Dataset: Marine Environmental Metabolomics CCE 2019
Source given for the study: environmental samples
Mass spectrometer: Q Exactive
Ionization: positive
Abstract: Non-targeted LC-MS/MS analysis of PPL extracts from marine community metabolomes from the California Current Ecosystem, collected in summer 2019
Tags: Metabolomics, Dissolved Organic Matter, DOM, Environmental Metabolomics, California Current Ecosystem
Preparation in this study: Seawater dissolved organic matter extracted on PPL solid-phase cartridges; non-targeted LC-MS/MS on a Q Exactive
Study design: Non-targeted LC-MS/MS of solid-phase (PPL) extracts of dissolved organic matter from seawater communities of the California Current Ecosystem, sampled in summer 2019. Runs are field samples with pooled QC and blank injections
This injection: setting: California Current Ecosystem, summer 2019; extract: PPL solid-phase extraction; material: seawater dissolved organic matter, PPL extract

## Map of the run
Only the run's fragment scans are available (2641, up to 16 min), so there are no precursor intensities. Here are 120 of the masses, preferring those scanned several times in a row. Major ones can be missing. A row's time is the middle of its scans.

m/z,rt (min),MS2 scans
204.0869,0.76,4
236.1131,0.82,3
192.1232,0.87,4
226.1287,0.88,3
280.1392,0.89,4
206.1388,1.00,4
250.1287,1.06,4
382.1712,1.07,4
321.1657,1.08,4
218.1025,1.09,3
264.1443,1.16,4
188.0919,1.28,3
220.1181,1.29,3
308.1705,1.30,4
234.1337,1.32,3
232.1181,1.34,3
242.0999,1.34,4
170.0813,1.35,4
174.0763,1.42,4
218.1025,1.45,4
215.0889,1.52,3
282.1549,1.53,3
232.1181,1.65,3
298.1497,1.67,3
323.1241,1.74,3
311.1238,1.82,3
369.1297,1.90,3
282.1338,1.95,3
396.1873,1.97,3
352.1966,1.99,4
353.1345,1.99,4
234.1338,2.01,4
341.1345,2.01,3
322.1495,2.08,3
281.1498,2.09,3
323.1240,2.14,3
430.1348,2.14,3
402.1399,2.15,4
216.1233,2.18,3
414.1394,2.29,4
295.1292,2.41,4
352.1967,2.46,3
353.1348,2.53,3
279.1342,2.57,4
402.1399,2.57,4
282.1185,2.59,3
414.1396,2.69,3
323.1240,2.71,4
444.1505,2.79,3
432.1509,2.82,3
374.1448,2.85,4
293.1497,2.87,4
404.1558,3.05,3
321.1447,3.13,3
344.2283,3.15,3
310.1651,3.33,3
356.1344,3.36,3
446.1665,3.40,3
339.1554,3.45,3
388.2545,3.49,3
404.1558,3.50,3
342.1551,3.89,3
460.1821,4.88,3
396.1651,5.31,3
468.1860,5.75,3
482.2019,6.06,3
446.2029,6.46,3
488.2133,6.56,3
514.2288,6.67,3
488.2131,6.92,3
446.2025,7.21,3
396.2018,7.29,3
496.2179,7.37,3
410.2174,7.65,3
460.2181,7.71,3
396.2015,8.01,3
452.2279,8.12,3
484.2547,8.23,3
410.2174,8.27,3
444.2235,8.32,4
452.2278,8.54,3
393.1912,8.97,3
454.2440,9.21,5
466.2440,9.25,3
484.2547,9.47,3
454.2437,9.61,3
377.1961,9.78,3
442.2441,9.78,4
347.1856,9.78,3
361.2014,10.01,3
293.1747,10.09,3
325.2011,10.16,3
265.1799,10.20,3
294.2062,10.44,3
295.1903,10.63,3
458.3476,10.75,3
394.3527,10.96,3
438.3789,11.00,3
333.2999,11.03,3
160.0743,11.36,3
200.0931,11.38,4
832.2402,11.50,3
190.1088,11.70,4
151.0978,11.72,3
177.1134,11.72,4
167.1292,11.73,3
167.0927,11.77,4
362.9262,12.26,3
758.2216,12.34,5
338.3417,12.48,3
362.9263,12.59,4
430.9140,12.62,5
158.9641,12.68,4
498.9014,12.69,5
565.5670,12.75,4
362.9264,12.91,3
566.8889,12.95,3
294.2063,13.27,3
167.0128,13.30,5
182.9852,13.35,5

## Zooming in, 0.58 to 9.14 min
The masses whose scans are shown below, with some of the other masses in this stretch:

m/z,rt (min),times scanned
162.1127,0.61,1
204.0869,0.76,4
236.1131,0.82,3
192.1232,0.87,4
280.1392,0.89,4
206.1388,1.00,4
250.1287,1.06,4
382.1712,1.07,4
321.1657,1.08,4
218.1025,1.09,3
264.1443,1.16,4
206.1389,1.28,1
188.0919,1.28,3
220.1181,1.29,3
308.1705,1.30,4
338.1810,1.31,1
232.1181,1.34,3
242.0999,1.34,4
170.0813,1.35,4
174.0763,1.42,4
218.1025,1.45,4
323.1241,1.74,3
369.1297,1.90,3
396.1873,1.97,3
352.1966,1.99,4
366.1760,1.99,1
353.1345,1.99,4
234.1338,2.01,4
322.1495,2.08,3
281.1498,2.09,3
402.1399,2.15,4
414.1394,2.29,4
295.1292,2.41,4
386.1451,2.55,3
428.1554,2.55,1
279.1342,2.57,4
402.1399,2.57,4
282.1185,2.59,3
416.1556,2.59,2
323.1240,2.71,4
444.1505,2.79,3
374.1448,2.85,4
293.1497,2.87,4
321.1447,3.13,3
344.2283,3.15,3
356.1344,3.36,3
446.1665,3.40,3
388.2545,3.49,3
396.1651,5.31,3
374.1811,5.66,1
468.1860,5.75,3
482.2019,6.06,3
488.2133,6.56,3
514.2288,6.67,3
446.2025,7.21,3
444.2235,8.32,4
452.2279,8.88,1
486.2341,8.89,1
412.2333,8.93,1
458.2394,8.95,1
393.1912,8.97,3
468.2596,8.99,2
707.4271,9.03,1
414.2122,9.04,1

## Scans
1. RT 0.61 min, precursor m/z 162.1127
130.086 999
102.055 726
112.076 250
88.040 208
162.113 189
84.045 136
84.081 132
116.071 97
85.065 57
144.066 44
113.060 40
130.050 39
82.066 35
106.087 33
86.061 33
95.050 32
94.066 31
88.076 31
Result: The ion is C7H16NO3+.
Assigned peaks:
- 162.113: precursor
- 130.086: C6H12NO2+
- 116.071: C5H10NO2+
- 112.076: C6H10NO+
- 102.055: C4H8NO2+
- 88.040: C3H6NO2+
- 85.065: C5H9O+
- 84.081: C5H10N+
- 84.045: C4H6NO+

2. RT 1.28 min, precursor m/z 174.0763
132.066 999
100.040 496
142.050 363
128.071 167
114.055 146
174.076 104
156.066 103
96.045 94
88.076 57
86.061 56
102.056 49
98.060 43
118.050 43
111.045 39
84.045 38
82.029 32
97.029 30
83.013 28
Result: Likely formula C7H11NO4 ([M+H]+, ion C7H12NO4+).
Assigned peaks:
- 174.076: precursor
- 156.066: C7H10NO3+
- 142.050: C6H8NO3+
- 132.066: C5H10NO3+
- 128.071: C6H10NO2+
- 118.050: C4H8NO3+
- 114.055: C5H8NO2+
- 102.056: C4H8NO2+
- 100.040: C4H6NO2+
- 98.060: C5H8NO+
- 96.045: C5H6NO+
- 88.076: C4H10NO+
- 86.061: C4H8NO+

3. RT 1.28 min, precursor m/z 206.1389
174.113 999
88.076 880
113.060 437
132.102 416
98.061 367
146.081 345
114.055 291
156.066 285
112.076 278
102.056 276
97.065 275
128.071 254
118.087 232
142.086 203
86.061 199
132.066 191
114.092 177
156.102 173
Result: The ion is C9H20NO4+.
Assigned peaks:
- 174.113: C8H16NO3+
- 156.102: C8H14NO2+
- 146.081: C6H12NO3+
- 142.086: C7H12NO2+
- 132.102: C6H14NO2+
- 132.066: C5H10NO3+
- 128.071: C6H10NO2+
- 118.087: C5H12NO2+
- 114.092: C6H12NO+
- 113.060: C6H9O2+
- 112.076: C6H10NO+
- 102.056: C4H8NO2+
- 98.061: C5H8NO+
- 97.065: C6H9O+
- 88.076: C4H10NO+
- 86.061: C4H8NO+

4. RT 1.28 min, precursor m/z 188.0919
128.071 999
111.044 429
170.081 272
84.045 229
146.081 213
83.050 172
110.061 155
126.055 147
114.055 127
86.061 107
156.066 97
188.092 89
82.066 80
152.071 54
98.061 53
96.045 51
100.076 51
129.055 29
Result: The ion is C8H14NO4+. Likely class: Organooxygen compounds. Possibly formed in the source.
Assigned peaks:
- 188.092: precursor
- 170.081: C8H12NO3+
- 156.066: C7H10NO3+
- 152.071: C8H10NO2+
- 146.081: C6H12NO3+
- 128.071: C6H10NO2+
- 126.055: C6H8NO2+
- 114.055: C5H8NO2+
- 111.044: C6H7O2+
- 110.061: C6H8NO+
- 100.076: C5H10NO+
- 98.061: C5H8NO+
- 96.045: C5H6NO+
- 86.061: C4H8NO+
- 84.045: C4H6NO+
- 83.050: C5H7O+
- 82.066: C5H8N+

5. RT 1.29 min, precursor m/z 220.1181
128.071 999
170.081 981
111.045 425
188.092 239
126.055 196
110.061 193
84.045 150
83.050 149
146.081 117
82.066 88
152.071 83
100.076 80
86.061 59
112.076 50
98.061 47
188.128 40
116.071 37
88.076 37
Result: The ion is C9H18NO5+. Likely class: Organooxygen compounds.
Assigned peaks:
- 188.092: C8H14NO4+
- 170.081: C8H12NO3+
- 152.071: C8H10NO2+
- 146.081: C6H12NO3+
- 128.071: C6H10NO2+
- 126.055: C6H8NO2+
- 112.076: C6H10NO+
- 111.045: C6H7O2+
- 110.061: C6H8NO+
- 100.076: C5H10NO+
- 98.061: C5H8NO+
- 86.061: C4H8NO+
- 84.045: C4H6NO+
- 83.050: C5H7O+
- 82.066: C5H8N+

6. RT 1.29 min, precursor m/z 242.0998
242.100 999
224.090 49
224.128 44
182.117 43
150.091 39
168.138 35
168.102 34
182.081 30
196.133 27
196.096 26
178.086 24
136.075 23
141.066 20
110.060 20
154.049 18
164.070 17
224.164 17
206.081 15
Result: Likely formula C9H17NO5 ([M+Na]+, ion C9H17NNaO5+). Likely class: Organooxygen compounds. This ion alone may not settle the call.
Assigned peaks:
- 242.100: precursor
- 224.090: C9H15NNaO4+
- 182.081: C9H12NO3+
- 178.086: C8H13NNaO2+
- 168.102: C9H14NO2+
- 164.070: C7H11NNaO2+
- 150.091: C9H12NO+
- 136.075: C8H10NO+
- 110.060: C6H8NO+

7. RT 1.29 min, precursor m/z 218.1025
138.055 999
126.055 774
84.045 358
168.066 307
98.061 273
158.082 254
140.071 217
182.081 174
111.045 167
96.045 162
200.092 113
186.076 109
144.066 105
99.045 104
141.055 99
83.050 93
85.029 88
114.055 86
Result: The ion is C9H16NO5+.
Assigned peaks:
- 200.092: C9H14NO4+
- 186.076: C8H12NO4+
- 182.081: C9H12NO3+
- 168.066: C8H10NO3+
- 158.082: C7H12NO3+
- 144.066: C6H10NO3+
- 141.055: C7H9O3+
- 140.071: C7H10NO2+
- 138.055: C7H8NO2+
- 126.055: C6H8NO2+
- 114.055: C5H8NO2+
- 111.045: C6H7O2+
- 99.045: C5H7O2+
- 98.061: C5H8NO+
- 96.045: C5H6NO+
- 85.029: C4H5O2+
- 84.045: C4H6NO+
- 83.050: C5H7O+

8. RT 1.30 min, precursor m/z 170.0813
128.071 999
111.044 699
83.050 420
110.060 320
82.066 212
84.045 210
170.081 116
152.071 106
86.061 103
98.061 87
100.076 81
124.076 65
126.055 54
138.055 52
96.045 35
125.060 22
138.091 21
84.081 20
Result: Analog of 2-Acetamidophenol (CC(=O)Nc1ccccc1O); mass difference +18.0106, +H2O. Ion formula C8H12NO3+. Probably water added: a hydrated form, or a less dehydrated ion of the same compound; the site is not known. The link is tentative.
Assigned peaks:
- 170.081: precursor
- 152.071: C8H10NO2+
- 128.071: C6H10NO2+
- 111.044: C6H7O2+
- 110.060: C6H8NO+
- 100.076: C5H10NO+
- 98.061: C5H8NO+
- 83.050: C5H7O+
- 82.066: C5H8N+

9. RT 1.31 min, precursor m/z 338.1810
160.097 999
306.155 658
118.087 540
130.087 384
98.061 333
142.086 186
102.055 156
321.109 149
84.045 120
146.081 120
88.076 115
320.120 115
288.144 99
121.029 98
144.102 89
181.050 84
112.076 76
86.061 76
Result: Likely formula C14H27NO8 ([M+H]+, ion C14H28NO8+). Likely class: Organooxygen compounds.
Assigned peaks:
- 306.155: C13H24NO7+
- 288.144: C13H22NO6+
- 181.050: C9H9O4+
- 160.097: C7H14NO3+
- 146.081: C6H12NO3+
- 144.102: C7H14NO2+
- 142.086: C7H12NO2+
- 130.087: C6H12NO2+
- 121.029: C7H5O2+
- 118.087: C5H12NO2+
- 112.076: C6H10NO+
- 102.055: C4H8NO2+
- 98.061: C5H8NO+
- 88.076: C4H10NO+
- 86.061: C4H8NO+
- 84.045: C4H6NO+

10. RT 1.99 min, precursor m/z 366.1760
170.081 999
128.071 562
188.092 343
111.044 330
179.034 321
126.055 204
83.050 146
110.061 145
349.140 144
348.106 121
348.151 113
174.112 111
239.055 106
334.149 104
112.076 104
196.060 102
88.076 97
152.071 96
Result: Likely formula C15H27NO9 ([M+H]+, ion C15H28NO9+). Likely class: Organooxygen compounds.
Assigned peaks:
- 196.060: C9H10NO4+
- 188.092: C8H14NO4+
- 179.034: C9H7O4+
- 174.112: C8H16NO3+
- 170.081: C8H12NO3+
- 152.071: C8H10NO2+
- 128.071: C6H10NO2+
- 126.055: C6H8NO2+
- 112.076: C6H10NO+
- 111.044: C6H7O2+
- 110.061: C6H8NO+
- 88.076: C4H10NO+
- 83.050: C5H7O+

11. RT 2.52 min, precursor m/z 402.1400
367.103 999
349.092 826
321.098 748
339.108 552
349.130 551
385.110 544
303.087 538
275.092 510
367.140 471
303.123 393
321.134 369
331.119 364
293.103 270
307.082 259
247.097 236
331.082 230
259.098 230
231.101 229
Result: Likely formula C17H20O10 ([M+NH4]+, ion C17H24NO10+).
Assigned peaks:
- 367.103: C17H19O9+
- 349.092: C17H17O8+
- 339.108: C16H19O8+
- 331.082: C17H15O7+
- 321.098: C16H17O7+
- 307.082: C15H15O7+
- 303.087: C16H15O6+
- 293.103: C15H17O6+
- 275.092: C15H15O5+
- 259.098: C15H15O4+
- 247.097: C14H15O4+

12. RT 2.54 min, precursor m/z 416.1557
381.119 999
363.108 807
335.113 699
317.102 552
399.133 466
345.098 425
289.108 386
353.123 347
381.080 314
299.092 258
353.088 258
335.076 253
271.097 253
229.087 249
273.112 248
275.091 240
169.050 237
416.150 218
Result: Likely formula C18H22O10 ([M+NH4]+, ion C18H26NO10+).
Assigned peaks:
- 381.119: C18H21O9+
- 363.108: C18H19O8+
- 353.088: C16H17O9+
- 345.098: C18H17O7+
- 335.113: C17H19O7+
- 317.102: C17H17O6+
- 299.092: C17H15O5+
- 289.108: C16H17O5+
- 273.112: C16H17O4+
- 271.097: C16H15O4+
- 169.050: C8H9O4+

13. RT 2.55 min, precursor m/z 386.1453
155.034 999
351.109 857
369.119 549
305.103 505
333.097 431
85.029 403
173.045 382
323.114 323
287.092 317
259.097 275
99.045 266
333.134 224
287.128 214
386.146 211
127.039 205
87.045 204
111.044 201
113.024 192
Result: The ion is C17H24NO9+.
Assigned peaks:
- 386.146: precursor
- 369.119: C17H21O9+
- 351.109: C17H19O8+
- 333.097: C17H17O7+
- 323.114: C16H19O7+
- 305.103: C16H17O6+
- 287.092: C16H15O5+
- 259.097: C15H15O4+
- 173.045: C7H9O5+
- 155.034: C7H7O4+
- 127.039: C6H7O3+
- 113.024: C5H5O3+
- 111.044: C6H7O2+
- 99.045: C5H7O2+
- 87.045: C4H7O2+
- 85.029: C4H5O2+

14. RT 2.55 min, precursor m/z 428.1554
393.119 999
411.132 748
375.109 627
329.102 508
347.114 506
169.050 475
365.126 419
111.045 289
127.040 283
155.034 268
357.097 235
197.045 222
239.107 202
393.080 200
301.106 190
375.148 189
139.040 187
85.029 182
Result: Likely formula C19H22O10 ([M+NH4]+, ion C19H26NO10+).
Assigned peaks:
- 393.119: C19H21O9+
- 375.109: C19H19O8+
- 357.097: C19H17O7+
- 347.114: C18H19O7+
- 329.102: C18H17O6+
- 239.107: C16H15O2+
- 197.045: C9H9O5+
- 169.050: C8H9O4+
- 155.034: C7H7O4+
- 139.040: C7H7O3+
- 127.040: C6H7O3+
- 111.045: C6H7O2+
- 85.029: C4H5O2+

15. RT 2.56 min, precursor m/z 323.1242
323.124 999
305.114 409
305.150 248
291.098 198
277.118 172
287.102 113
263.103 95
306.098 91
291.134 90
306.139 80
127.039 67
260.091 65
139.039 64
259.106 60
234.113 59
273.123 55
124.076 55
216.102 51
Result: The ion is C15H19N2O6+.
Assigned peaks:
- 323.124: precursor
- 306.098: C15H16NO6+
- 305.114: C15H17N2O5+
- 291.098: C14H15N2O5+
- 263.103: C13H15N2O4+
- 259.106: C11H17NO6+•
- 234.113: C13H16NO3+
- 216.102: C13H14NO2+
- 139.039: C7H7O3+
- 127.039: C6H7O3+
- 124.076: C7H10NO+

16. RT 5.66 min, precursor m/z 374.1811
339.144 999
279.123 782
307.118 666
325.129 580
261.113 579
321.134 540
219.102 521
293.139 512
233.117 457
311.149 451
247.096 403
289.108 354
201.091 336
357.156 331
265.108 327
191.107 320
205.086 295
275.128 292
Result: Likely formula C17H24O8 ([M+NH4]+, ion C17H28NO8+).
Assigned peaks:
- 357.156: C17H25O8+
- 339.144: C17H23O7+
- 325.129: C16H21O7+
- 321.134: C17H21O6+
- 311.149: C16H23O6+
- 307.118: C16H19O6+
- 293.139: C16H21O5+
- 289.108: C16H17O5+
- 279.123: C15H19O5+
- 275.128: C16H19O4+
- 265.108: C14H17O5+
- 261.113: C15H17O4+
- 247.096: C14H15O4+
- 233.117: C14H17O3+
- 205.086: C12H13O3+
- 201.091: C13H13O2+
- 191.107: C12H15O2+

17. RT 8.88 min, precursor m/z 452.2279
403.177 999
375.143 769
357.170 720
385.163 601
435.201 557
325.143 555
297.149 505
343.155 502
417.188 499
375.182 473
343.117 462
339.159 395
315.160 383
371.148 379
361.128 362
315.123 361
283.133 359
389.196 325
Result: Likely formula C23H30O8 ([M+NH4]+, ion C23H34NO8+).

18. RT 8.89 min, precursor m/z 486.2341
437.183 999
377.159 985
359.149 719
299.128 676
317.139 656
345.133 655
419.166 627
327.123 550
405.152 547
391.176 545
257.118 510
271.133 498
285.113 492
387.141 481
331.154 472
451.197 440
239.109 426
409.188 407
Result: Likely formula C23H32O10 ([M+NH4]+, ion C23H36NO10+).

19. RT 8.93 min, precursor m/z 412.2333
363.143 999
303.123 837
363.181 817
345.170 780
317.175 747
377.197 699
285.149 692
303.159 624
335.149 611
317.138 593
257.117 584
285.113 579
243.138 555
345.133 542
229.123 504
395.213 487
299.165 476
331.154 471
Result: Likely formula C21H30O7 ([M+NH4]+, ion C21H34NO7+).

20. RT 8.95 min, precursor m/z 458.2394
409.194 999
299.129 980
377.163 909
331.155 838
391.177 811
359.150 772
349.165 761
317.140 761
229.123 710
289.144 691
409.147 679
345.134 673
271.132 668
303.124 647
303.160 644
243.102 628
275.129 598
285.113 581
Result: Likely formula C22H32O9 ([M+NH4]+, ion C22H36NO9+).

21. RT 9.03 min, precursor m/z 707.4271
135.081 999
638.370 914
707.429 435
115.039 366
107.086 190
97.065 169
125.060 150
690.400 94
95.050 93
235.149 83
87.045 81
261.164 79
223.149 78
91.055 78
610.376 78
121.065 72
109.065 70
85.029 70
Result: Tentative formulas, best first: C41H59N2O8+, score 0.64. The first would be C41H58N2O8 as [M+H]+. If C41H59N2O8+: assigned product ions: 638.370 C37H52NO8+, 610.376 C36H52NO7+, 261.164 C20H21+, 235.149 C18H19+, 223.149 C17H19+, 135.081 C9H11O+, 125.060 C7H9O2+, 121.065 C8H9O+, 115.039 C5H7O3+, 109.065 C7H9O+, 107.086 C8H11+, 97.065 C6H9O+, 95.050 C6H7O+, 91.055 C7H7+, 87.045 C4H7O2+, 85.029 C4H5O2+.

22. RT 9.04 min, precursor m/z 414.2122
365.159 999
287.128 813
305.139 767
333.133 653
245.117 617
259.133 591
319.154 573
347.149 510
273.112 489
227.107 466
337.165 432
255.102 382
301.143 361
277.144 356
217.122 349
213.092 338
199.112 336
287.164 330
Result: Likely formula C20H28O8 ([M+NH4]+, ion C20H32NO8+).
Assigned peaks:
- 337.165: C18H25O6+
- 319.154: C18H23O5+
- 305.139: C17H21O5+
- 287.164: C18H23O3+
- 287.128: C17H19O4+
- 277.144: C16H21O4+
- 227.107: C15H15O2+
- 217.122: C14H17O2+
- 213.092: C14H13O2+
- 199.112: C14H15O+

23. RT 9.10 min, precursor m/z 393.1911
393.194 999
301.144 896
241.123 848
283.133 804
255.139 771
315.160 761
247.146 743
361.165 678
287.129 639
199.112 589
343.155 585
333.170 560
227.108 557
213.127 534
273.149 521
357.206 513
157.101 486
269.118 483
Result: Likely formula C21H28O7 ([M+H]+, ion C21H29O7+).
Assigned peaks:
- 393.194: precursor
- 361.165: C20H25O6+
- 343.155: C20H23O5+
- 333.170: C19H25O5+
- 315.160: C19H23O4+
- 301.144: C18H21O4+
- 287.129: C17H19O4+
- 283.133: C18H19O3+
- 273.149: C17H21O3+
- 255.139: C17H19O2+
- 241.123: C16H17O2+
- 227.108: C15H15O2+
- 213.127: C15H17O+
- 199.112: C14H15O+
- 157.101: C12H13+

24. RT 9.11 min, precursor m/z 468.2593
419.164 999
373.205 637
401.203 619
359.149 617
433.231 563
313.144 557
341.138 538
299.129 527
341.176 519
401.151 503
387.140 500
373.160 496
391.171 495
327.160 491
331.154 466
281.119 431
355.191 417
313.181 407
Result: Likely formula C24H34O8 ([M+NH4]+, ion C24H38NO8+). Much of the strong signal is not assigned to this ion.

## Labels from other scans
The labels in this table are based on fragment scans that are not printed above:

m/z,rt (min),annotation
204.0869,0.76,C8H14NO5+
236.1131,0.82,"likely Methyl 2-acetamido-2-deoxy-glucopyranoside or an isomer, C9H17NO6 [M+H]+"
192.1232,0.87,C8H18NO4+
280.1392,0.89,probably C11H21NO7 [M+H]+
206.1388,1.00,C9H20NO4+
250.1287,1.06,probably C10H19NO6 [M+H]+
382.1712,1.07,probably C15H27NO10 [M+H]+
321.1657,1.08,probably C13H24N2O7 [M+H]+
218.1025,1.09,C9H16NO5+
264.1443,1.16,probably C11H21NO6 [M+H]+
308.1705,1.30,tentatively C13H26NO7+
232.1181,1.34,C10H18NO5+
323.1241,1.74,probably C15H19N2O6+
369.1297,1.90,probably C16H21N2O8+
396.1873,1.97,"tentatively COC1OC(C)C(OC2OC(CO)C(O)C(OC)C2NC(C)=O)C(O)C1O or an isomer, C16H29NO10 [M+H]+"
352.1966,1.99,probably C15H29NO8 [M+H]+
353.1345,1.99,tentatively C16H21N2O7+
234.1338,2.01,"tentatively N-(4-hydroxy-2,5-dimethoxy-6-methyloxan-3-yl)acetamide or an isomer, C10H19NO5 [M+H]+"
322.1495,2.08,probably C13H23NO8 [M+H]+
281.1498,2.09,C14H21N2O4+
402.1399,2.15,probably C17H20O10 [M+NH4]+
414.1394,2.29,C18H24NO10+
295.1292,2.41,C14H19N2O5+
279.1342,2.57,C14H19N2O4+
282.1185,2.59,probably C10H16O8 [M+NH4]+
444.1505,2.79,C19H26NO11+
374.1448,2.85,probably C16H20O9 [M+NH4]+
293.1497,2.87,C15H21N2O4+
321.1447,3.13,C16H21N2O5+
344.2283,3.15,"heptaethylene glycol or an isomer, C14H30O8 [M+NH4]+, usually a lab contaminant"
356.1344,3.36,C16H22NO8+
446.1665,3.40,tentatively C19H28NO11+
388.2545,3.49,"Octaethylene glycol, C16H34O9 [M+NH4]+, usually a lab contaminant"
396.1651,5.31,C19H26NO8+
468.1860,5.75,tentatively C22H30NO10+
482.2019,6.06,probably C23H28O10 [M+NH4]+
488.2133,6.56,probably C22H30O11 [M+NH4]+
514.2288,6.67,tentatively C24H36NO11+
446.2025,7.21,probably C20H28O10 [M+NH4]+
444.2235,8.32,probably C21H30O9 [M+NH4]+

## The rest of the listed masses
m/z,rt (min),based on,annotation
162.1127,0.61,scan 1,C7H16NO3+
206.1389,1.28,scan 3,C9H20NO4+
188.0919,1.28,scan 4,C8H14NO4+
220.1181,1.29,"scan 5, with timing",probably [M+H]+ of the molecule that gives 242.0999 (C9H17NO5)
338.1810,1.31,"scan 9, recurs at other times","probably C14H27NO8 [M+H]+ (perhaps background, or a peak's tail)"
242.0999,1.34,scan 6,probably C9H17NO5 [M+Na]+
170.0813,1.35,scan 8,C8H12NO3+
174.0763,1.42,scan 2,probably C7H11NO4 [M+H]+
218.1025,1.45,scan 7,C9H16NO5+
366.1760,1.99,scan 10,probably C15H27NO9 [M+H]+
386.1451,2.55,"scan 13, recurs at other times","C17H24NO9+ (perhaps background, or a peak's tail)"
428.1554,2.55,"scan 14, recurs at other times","probably C19H22O10 [M+NH4]+ (perhaps background, or a peak's tail)"
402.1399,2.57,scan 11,probably C17H20O10 [M+NH4]+
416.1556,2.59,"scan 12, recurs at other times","probably C18H22O10 [M+NH4]+ (perhaps background, or a peak's tail)"
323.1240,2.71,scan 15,C15H19N2O6+
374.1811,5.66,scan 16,probably C17H24O8 [M+NH4]+
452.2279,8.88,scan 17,probably C23H30O8 [M+NH4]+
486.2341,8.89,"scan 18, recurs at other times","probably C23H32O10 [M+NH4]+ (perhaps background, or a peak's tail)"
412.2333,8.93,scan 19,probably C21H30O7 [M+NH4]+
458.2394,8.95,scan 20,probably C22H32O9 [M+NH4]+
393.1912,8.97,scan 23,probably C21H28O7 [M+H]+
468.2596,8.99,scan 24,probably C24H34O8 [M+NH4]+ (the spectrum may be mixed)
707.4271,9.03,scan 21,not assigned
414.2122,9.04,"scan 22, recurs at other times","probably C20H28O8 [M+NH4]+ (perhaps background, or a peak's tail)"

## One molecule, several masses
- At 1.34 min, 2 masses probably come from one molecule, C9H17NO5: 242.0999 [M+Na]+ and 220.1181 [M+H]+.